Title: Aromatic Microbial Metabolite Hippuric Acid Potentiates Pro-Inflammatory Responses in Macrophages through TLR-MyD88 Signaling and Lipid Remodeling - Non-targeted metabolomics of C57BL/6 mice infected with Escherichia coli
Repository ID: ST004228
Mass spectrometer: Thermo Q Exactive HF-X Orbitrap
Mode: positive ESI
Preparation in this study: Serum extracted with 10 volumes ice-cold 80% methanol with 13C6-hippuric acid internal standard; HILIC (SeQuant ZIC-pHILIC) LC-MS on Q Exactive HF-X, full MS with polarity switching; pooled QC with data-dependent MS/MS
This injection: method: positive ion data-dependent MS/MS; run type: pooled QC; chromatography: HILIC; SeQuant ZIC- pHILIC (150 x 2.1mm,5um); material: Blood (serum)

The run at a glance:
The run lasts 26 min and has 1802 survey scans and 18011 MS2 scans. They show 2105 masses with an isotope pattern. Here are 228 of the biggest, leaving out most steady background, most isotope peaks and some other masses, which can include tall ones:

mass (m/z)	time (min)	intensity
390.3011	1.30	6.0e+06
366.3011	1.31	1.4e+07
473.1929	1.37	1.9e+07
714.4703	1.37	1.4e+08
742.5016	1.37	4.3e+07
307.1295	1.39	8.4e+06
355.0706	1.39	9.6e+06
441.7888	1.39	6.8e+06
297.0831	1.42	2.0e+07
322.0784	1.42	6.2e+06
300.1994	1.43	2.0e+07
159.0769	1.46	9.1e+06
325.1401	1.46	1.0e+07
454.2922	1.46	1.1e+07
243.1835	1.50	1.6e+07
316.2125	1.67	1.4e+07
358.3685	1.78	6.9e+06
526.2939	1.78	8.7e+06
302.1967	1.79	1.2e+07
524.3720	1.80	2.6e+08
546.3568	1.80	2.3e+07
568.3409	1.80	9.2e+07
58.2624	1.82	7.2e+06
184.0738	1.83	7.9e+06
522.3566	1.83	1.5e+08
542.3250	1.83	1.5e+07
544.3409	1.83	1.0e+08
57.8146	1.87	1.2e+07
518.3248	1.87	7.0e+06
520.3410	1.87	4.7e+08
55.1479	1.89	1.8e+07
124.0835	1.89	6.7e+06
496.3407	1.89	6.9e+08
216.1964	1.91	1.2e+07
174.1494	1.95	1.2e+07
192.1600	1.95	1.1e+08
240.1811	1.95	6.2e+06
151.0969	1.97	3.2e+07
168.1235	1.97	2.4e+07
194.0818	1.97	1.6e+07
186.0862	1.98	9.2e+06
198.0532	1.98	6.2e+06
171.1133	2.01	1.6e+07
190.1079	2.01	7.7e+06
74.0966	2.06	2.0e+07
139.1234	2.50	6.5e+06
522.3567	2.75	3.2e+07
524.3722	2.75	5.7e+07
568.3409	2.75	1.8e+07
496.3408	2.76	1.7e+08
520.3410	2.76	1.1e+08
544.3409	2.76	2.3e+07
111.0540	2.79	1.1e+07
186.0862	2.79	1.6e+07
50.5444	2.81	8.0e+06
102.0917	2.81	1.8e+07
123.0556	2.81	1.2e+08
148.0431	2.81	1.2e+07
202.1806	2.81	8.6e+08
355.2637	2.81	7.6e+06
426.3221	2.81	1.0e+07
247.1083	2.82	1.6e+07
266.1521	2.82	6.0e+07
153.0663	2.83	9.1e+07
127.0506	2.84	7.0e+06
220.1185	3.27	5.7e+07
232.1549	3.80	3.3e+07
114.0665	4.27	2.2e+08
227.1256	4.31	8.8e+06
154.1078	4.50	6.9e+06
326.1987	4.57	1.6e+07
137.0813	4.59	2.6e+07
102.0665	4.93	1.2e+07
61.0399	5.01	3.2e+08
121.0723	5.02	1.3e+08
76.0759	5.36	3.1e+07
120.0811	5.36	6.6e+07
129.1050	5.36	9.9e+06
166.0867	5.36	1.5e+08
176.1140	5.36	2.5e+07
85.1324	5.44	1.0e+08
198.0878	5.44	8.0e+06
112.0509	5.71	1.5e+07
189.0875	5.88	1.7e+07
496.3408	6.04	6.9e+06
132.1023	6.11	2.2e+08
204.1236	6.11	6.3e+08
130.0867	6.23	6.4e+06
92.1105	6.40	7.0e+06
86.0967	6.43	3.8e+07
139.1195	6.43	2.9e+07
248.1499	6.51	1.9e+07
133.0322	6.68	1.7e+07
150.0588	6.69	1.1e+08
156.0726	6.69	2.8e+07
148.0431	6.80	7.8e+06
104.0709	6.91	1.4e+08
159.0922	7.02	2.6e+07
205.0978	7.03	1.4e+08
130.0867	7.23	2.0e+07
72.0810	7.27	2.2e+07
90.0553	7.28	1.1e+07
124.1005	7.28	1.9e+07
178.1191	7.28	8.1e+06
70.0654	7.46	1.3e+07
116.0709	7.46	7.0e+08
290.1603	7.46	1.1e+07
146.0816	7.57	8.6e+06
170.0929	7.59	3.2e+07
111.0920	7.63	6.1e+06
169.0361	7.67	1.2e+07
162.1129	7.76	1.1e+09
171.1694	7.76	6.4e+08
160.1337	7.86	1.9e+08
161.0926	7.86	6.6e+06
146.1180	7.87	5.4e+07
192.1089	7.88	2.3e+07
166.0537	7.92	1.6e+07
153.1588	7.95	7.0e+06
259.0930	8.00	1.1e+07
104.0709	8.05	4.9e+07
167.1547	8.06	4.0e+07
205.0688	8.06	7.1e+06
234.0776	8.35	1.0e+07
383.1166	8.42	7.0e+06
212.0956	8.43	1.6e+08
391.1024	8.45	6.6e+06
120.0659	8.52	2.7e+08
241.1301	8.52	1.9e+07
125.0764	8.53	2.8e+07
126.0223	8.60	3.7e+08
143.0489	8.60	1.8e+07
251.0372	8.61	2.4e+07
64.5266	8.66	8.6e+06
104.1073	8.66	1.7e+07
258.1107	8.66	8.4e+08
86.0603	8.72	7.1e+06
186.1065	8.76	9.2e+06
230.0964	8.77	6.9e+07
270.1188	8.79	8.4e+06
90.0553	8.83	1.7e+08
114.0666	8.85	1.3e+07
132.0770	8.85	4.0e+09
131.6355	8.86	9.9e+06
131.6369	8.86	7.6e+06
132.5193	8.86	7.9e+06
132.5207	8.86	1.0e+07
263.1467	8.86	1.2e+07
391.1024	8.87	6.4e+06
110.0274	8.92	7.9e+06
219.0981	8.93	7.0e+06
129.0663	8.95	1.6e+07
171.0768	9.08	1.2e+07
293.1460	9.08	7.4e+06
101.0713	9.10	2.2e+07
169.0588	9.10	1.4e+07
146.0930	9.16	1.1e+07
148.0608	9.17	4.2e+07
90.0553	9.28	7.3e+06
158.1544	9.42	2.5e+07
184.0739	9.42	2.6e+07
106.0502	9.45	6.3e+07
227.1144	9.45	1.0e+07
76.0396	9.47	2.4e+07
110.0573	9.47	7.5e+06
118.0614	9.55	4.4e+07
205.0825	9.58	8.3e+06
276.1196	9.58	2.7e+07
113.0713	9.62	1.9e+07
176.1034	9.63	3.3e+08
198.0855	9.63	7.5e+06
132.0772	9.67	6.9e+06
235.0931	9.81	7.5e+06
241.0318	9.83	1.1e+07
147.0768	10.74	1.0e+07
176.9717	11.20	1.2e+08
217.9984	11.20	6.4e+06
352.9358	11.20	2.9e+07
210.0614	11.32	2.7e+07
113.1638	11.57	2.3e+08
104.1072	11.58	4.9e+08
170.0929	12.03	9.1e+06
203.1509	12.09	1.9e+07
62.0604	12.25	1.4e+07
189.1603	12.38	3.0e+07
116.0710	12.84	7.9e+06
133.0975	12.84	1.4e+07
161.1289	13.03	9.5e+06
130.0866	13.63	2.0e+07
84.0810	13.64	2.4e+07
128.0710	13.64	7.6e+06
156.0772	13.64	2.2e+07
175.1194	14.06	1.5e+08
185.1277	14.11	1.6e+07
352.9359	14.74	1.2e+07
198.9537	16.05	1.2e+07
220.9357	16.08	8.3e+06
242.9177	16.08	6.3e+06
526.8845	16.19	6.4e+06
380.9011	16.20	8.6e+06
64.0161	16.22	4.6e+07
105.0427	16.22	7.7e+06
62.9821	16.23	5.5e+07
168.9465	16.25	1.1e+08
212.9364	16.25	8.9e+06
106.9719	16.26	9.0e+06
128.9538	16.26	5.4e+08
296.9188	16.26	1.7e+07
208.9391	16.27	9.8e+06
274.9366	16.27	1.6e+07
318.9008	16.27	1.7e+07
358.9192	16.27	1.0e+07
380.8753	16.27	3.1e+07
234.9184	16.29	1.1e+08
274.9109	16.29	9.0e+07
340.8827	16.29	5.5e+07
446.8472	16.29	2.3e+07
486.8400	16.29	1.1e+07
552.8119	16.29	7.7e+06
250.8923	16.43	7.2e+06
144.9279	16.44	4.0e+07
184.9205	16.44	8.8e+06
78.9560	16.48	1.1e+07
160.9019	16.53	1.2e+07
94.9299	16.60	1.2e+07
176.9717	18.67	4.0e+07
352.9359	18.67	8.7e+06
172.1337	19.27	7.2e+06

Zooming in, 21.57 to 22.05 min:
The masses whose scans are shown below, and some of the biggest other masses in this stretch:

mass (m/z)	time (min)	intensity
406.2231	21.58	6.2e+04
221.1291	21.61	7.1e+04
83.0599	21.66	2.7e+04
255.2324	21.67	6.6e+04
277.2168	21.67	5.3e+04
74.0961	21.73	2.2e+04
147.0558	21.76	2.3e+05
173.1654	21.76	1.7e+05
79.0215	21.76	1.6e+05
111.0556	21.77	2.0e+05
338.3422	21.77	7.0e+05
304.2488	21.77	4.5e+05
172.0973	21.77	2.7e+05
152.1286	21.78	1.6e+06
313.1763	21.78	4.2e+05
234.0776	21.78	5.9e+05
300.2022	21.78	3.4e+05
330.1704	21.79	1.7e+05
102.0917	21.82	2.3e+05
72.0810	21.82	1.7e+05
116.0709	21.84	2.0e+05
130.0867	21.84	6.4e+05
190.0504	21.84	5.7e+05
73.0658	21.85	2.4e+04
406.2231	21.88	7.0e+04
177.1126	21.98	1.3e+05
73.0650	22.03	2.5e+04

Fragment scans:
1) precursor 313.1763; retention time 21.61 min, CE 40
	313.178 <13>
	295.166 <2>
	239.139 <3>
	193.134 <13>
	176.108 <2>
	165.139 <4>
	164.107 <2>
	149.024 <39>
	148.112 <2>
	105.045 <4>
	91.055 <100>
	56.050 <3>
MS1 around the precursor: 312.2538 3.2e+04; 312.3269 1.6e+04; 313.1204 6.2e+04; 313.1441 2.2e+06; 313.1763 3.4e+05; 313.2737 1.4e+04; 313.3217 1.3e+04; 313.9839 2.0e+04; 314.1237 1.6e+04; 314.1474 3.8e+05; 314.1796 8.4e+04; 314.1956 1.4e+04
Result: Formula candidates: C15H25N2O5+ 0.95. Top candidate: [M+H]+ of C15H24N2O5. Under C15H25N2O5+: fragments: 193.134 C11H17N2O+, 149.024 C8H5O3+, 105.045 C6H5N2+, 91.055 C7H7+. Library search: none. The spectrum may be mixed.

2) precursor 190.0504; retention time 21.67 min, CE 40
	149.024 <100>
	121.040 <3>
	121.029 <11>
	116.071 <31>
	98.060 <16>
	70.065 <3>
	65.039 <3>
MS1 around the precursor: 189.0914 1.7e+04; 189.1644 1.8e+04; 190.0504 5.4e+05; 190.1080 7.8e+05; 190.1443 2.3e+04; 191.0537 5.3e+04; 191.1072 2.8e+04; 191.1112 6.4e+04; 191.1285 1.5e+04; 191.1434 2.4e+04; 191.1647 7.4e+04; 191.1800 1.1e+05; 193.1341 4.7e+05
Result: Ion formula probably C10H8NO3+. Confidence 0.86. The spectrum may be mixed.
Fragment ions:
121.029: C7H5O2+ (loss of C3H3NO)
149.024: C8H5O3+ (loss of C2H3N)

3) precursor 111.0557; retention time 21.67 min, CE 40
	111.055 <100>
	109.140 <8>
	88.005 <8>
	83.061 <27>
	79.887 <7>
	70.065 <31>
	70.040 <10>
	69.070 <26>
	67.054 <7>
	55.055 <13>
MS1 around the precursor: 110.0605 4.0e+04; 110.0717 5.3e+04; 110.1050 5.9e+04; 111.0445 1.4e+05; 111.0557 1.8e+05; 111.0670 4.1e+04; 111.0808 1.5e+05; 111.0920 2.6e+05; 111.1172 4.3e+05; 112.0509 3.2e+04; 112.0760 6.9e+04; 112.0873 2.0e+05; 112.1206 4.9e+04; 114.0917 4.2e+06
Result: C5H7N2O+; most likely C5H6N2O as [M+H]+. No structure assigned. The spectrum may be mixed.

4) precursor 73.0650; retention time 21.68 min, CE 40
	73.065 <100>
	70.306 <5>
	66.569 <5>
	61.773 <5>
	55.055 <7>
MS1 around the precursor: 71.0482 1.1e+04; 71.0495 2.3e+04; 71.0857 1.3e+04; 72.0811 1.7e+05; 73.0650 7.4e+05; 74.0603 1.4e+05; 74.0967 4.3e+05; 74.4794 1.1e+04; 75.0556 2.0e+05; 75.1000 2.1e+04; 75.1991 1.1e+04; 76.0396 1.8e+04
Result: Ion formula C4H9O+; adduct and structure open. Another ion of the same compound would help confirm this.

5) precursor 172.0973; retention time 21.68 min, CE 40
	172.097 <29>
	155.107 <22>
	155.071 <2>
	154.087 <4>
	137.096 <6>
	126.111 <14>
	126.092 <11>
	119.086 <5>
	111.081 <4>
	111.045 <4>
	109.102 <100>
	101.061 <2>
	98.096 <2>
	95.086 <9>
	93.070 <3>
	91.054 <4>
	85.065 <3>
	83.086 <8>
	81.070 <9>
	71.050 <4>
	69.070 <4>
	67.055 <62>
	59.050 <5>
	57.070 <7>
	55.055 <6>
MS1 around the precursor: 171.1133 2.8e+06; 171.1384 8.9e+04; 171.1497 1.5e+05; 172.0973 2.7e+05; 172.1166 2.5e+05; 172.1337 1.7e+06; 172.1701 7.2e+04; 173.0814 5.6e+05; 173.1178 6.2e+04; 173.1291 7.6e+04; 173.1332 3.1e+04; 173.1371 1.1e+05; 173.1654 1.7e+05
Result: Ion formula C8H14NO3+; adduct and structure open. The spectrum may be mixed.

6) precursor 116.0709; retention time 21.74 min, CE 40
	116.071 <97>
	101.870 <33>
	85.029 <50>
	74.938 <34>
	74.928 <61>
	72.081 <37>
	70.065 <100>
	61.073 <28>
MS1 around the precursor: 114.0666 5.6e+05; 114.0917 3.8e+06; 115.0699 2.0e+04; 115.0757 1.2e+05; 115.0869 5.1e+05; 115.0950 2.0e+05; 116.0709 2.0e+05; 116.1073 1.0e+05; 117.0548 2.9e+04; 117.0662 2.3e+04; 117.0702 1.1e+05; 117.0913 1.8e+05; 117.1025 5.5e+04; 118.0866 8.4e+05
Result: C5H10NO2+; most likely C5H9NO2 as [M+H]+. No structure assigned. Confidence 0.74. Class: Carboxylic acids and derivatives.
Fragment ions:
70.065: C4H8N+ (loss of CH2O2)
72.081: C4H10N+ (loss of CO2)
85.029: C4H5O2+ (loss of CH5N)
116.071: C5H10NO2+ (precursor)
Possible structures for C5H9NO2 [M+H]+ (probability):
Proline, O=C(O)C1CCCN1 0.36
Allylglycine, C=CCC(N)C(=O)O 0.05
none of these 0.59

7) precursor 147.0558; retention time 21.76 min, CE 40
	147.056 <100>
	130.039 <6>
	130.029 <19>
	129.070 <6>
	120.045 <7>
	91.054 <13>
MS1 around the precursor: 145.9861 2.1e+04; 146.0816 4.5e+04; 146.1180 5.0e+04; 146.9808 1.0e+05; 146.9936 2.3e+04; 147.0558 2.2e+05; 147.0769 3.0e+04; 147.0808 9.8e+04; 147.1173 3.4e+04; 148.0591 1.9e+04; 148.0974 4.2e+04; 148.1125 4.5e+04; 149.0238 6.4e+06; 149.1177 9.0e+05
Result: C8H7N2O+; most likely C8H6N2O as [M+H]+. No structure assigned. Confidence 0.82. The spectrum may be mixed.
Fragment ions:
91.054: C7H7+ (loss of CN2O)
120.045: C7H6NO+ (loss of HCN)
147.056: C8H7N2O+ (precursor)
Possible structures for C8H6N2O [M+H]+ (probability):
3-aminoisoindol-1-one, NC1=NC(=O)c2ccccc21 0.14
2-benzofuran-1,3-diimine, N=C1OC(=N)c2ccccc21 0.08
2H-phthalazin-1-one, O=c1[nH]ncc2ccccc12 0.05
4-quinazolinol, Oc1ncnc2ccccc12 0.05
none of these 0.68

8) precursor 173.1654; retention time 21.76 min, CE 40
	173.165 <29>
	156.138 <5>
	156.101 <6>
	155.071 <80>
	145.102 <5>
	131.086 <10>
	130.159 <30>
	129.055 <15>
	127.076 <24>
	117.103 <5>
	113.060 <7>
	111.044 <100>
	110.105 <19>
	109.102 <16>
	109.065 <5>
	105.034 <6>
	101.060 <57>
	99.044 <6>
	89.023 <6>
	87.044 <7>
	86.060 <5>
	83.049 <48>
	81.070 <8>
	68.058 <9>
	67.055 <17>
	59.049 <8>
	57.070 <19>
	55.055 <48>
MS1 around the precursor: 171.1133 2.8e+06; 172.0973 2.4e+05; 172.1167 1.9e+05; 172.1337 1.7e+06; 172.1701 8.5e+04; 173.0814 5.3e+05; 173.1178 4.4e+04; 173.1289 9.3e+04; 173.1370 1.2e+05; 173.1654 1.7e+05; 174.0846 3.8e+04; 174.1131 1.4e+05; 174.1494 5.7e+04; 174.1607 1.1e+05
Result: C9H21N2O+; most likely C9H20N2O as [M+H]+. No structure assigned. The spectrum may be mixed.

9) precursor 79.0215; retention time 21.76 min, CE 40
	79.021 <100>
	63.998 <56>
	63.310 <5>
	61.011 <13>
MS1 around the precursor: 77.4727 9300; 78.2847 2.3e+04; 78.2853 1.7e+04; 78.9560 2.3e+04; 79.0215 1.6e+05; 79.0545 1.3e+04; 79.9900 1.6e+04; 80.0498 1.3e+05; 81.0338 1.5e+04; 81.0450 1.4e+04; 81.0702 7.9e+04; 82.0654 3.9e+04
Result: [M+H]+ of C2H6OS; probably Dimethyl sulfoxide, C[S+](C)[O-] or a near isomer. Confidence 0.87.
Fragment ions:
61.011: C2H5S+ (loss of H2O)
79.021: C2H7OS+ (precursor)
Possible structures for C2H6OS [M+H]+ (probability):
Dimethyl sulfoxide, C[S+](C)[O-] 0.45
none of these 0.55

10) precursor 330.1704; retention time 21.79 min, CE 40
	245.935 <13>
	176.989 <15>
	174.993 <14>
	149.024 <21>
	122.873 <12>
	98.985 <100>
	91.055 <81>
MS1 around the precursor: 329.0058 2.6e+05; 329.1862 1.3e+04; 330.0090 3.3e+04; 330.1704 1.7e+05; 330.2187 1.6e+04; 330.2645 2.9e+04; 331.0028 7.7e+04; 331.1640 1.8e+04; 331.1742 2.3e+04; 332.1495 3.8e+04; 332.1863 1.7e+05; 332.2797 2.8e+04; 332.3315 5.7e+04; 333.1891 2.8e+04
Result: Ion formula probably C19H24NO4+. Much of the strong signal is not assigned to this ion.

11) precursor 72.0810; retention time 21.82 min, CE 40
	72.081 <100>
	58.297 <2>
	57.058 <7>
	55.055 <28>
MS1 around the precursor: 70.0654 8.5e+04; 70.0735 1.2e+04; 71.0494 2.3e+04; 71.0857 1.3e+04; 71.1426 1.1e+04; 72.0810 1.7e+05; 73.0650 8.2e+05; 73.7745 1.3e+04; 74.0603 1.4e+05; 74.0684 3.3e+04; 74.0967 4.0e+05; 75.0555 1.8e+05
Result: Ion formula C4H10N+; adduct and structure open. Confidence 1.00.
Fragment ions:
55.055: C4H7+ (loss of NH3)
72.081: C4H10N+ (precursor)

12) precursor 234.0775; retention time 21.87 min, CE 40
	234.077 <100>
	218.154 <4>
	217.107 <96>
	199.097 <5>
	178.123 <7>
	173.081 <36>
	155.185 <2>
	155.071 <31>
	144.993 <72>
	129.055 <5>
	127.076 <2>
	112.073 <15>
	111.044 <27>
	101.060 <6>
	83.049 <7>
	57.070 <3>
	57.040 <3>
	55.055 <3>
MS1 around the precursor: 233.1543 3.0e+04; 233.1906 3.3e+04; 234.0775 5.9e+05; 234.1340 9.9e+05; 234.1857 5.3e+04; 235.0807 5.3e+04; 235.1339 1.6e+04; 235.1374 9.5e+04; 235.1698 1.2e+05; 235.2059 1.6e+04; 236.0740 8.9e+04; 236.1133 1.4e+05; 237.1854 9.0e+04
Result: Ion formula probably C7H17NNaO4S+. The spectrum may be mixed.

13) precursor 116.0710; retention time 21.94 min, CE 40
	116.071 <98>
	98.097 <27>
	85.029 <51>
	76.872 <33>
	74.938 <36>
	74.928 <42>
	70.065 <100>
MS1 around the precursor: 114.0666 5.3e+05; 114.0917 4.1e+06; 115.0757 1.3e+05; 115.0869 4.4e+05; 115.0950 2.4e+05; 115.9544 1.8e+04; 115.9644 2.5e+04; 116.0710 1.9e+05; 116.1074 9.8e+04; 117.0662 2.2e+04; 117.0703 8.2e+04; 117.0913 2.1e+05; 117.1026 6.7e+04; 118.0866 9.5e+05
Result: C5H10NO2+; most likely C5H9NO2 as [M+H]+. No structure assigned. Confidence 0.91.
Fragment ions:
70.065: C4H8N+ (loss of CH2O2)
85.029: C4H5O2+ (loss of CH5N)
116.071: C5H10NO2+ (precursor)

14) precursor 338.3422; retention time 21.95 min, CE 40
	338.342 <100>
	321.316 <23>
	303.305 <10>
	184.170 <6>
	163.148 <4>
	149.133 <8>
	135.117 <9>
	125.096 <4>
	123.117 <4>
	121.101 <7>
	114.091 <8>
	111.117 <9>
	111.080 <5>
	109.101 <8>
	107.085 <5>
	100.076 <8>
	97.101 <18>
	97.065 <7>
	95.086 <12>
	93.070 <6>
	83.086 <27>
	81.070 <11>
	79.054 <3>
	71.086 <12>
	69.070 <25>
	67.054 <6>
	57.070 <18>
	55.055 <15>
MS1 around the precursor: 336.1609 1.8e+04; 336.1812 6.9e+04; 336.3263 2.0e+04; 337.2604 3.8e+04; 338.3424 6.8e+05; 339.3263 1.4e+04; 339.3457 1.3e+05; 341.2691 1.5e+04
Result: C22H44NO+; most likely C22H43NO as [M+H]+. No structure assigned. Confidence 0.92.
Fragment ions:
55.055: C4H7+
57.070: C4H9+
67.054: C5H7+
69.070: C5H9+
71.086: C5H11+
79.054: C6H7+
81.070: C6H9+
83.086: C6H11+
93.070: C7H9+
95.086: C7H11+
97.065: C6H9O+
97.101: C7H13+
100.076: C5H10NO+
107.085: C8H11+
109.101: C8H13+
111.080: C7H11O+
111.117: C8H15+
114.091: C6H12NO+
121.101: C9H13+
123.117: C9H15+
125.096: C8H13O+
135.117: C10H15+
149.133: C11H17+
163.148: C12H19+
184.170: C11H22NO+ (loss of C11H22)
303.305: C22H39+ (loss of H2O + NH3)
321.316: C22H41O+ (loss of NH3)
338.342: C22H44NO+ (precursor)

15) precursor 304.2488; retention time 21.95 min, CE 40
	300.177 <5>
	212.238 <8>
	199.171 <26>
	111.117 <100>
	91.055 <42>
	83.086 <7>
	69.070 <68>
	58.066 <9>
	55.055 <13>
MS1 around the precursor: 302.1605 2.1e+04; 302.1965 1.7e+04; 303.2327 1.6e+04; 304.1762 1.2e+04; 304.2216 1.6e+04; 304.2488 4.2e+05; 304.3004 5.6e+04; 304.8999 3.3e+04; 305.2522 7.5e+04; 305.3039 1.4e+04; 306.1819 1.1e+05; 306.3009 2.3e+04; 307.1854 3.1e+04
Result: Ion formula C16H34NO4+; adduct and structure open. Confidence 0.99. Class: Carboxylic acids and derivatives.
Fragment ions:
55.055: C4H7+
69.070: C5H9+
83.086: C6H11+
91.055: C7H7+
111.117: C8H15+ (loss of C8H19NO4)
199.171: C12H23O2+ (loss of C4H11NO2)
212.238: C14H30N+ (loss of C2H4O4)

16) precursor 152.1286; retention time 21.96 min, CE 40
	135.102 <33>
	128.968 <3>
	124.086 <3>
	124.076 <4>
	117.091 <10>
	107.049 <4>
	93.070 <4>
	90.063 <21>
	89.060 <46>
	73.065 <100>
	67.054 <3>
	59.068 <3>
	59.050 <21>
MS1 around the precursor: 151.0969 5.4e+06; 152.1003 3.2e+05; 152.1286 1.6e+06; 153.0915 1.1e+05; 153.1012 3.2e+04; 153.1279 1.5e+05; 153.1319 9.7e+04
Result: C6H18NO3+; most likely C6H14O3 as [M+NH4]+. No structure assigned. Confidence 0.96. Class: Organooxygen compounds.
Fragment ions:
59.050: C3H7O+
73.065: C4H9O+
89.060: C4H9O2+
117.091: C6H13O2+ (loss of H2O + NH3)
135.102: C6H15O3+ (loss of NH3)
Possible structures for C6H14O3 [M+NH4]+ (probability):
2-(2-Ethoxyethoxy)ethanol, CCOCCOCCO 0.60
none of these 0.40

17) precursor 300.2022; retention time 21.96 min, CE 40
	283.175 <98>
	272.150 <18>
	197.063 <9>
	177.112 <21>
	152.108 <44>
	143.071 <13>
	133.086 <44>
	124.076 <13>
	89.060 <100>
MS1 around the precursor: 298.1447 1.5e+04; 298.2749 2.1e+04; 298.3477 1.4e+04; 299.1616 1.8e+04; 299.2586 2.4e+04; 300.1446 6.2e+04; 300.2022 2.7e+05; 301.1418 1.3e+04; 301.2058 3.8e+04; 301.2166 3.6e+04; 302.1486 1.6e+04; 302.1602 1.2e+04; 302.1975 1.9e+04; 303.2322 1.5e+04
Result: Ion formula C12H30NO7+; adduct and structure open. Confidence 0.99. Class: Organooxygen compounds.
Fragment ions:
89.060: C4H9O2+
133.086: C6H13O3+
143.071: C7H11O3+
152.108: C9H14NO+
283.175: C12H27O7+ (loss of NH3)

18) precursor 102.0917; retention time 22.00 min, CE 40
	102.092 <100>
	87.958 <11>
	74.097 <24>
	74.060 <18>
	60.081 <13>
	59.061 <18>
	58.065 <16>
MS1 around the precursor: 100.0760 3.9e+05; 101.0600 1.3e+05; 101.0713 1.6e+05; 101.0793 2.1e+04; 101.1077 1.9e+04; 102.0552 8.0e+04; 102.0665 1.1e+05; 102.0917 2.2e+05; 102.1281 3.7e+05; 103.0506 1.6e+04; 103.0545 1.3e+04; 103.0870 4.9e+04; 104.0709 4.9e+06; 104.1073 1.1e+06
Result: Ion formula C5H12NO+; adduct and structure open. Confidence 1.00.
Fragment ions:
58.065: C3H8N+ (loss of C2H4O)
60.081: C3H10N+ (loss of C2H2O)
74.060: C3H8NO+ (loss of C2H4)
74.097: C4H12N+ (loss of CO)
102.092: C5H12NO+ (precursor)

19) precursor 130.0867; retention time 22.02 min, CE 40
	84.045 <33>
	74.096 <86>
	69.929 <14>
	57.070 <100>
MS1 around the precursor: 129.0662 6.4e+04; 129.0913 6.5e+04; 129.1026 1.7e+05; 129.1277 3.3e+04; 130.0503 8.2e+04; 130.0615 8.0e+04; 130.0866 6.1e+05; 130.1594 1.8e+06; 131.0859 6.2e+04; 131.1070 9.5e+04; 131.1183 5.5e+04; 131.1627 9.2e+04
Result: C6H12NO2+; most likely C6H11NO2 as [M+H]+. No structure assigned. Confidence 0.95.
Fragment ions:
57.070: C4H9+ (loss of C2H3NO2)
74.096: C4H12N+ (loss of C2O2)
84.045: C4H6NO+ (loss of C2H6O)
Possible structures for C6H11NO2 [M+H]+ (probability):
Pipecolic acid, O=C(O)C1CCCCN1 0.38
N-(2-methylpropyl)-2-oxoacetamide, CC(C)CNC(=O)C=O 0.04
none of these 0.58

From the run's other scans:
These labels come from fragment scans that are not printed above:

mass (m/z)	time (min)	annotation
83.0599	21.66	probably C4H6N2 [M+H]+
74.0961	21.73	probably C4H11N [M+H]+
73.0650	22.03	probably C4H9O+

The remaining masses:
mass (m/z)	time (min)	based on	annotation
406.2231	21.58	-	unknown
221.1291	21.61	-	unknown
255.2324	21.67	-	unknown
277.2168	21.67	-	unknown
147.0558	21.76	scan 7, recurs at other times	probably C8H6N2O [M+H]+ (the spectrum may be mixed) (perhaps background, or a peak's tail)
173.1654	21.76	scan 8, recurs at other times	probably C9H20N2O [M+H]+ (the spectrum may be mixed) (perhaps background, or a peak's tail)
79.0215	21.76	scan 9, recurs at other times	likely Dimethyl sulfoxide or an isomer, C2H6OS [M+H]+, usually a lab contaminant (perhaps background, or a peak's tail)
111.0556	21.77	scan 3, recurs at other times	probably C5H6N2O [M+H]+ (the spectrum may be mixed) (perhaps background, or a peak's tail)
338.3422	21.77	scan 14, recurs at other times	probably C22H43NO [M+H]+ (perhaps background, or a peak's tail)
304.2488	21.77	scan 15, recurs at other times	C16H34NO4+ (perhaps background, or a peak's tail)
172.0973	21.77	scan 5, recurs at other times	probably C8H14NO3+ (the spectrum may be mixed) (perhaps background, or a peak's tail)
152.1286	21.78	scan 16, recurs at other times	probably C6H14O3 [M+NH4]+ (perhaps background, or a peak's tail)
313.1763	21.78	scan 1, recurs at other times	unknown (perhaps background, or a peak's tail)
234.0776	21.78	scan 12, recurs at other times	tentatively C7H17NNaO4S+ (the spectrum may be mixed) (perhaps background, or a peak's tail)
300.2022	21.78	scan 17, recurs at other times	C12H30NO7+ (perhaps background, or a peak's tail)
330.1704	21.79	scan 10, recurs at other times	tentatively C19H24NO4+ (the spectrum may be mixed) (perhaps background, or a peak's tail)
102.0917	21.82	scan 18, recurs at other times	C5H12NO+ (perhaps background, or a peak's tail)
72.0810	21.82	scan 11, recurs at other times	C4H10N+ (perhaps background, or a peak's tail)
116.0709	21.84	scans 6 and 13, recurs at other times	probably C5H9NO2 [M+H]+ (perhaps background, or a peak's tail)
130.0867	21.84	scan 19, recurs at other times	probably C6H11NO2 [M+H]+ (perhaps background, or a peak's tail)
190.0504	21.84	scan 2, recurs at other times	tentatively C10H8NO3+ (the spectrum may be mixed) (perhaps background, or a peak's tail)
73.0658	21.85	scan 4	probably C4H9O+
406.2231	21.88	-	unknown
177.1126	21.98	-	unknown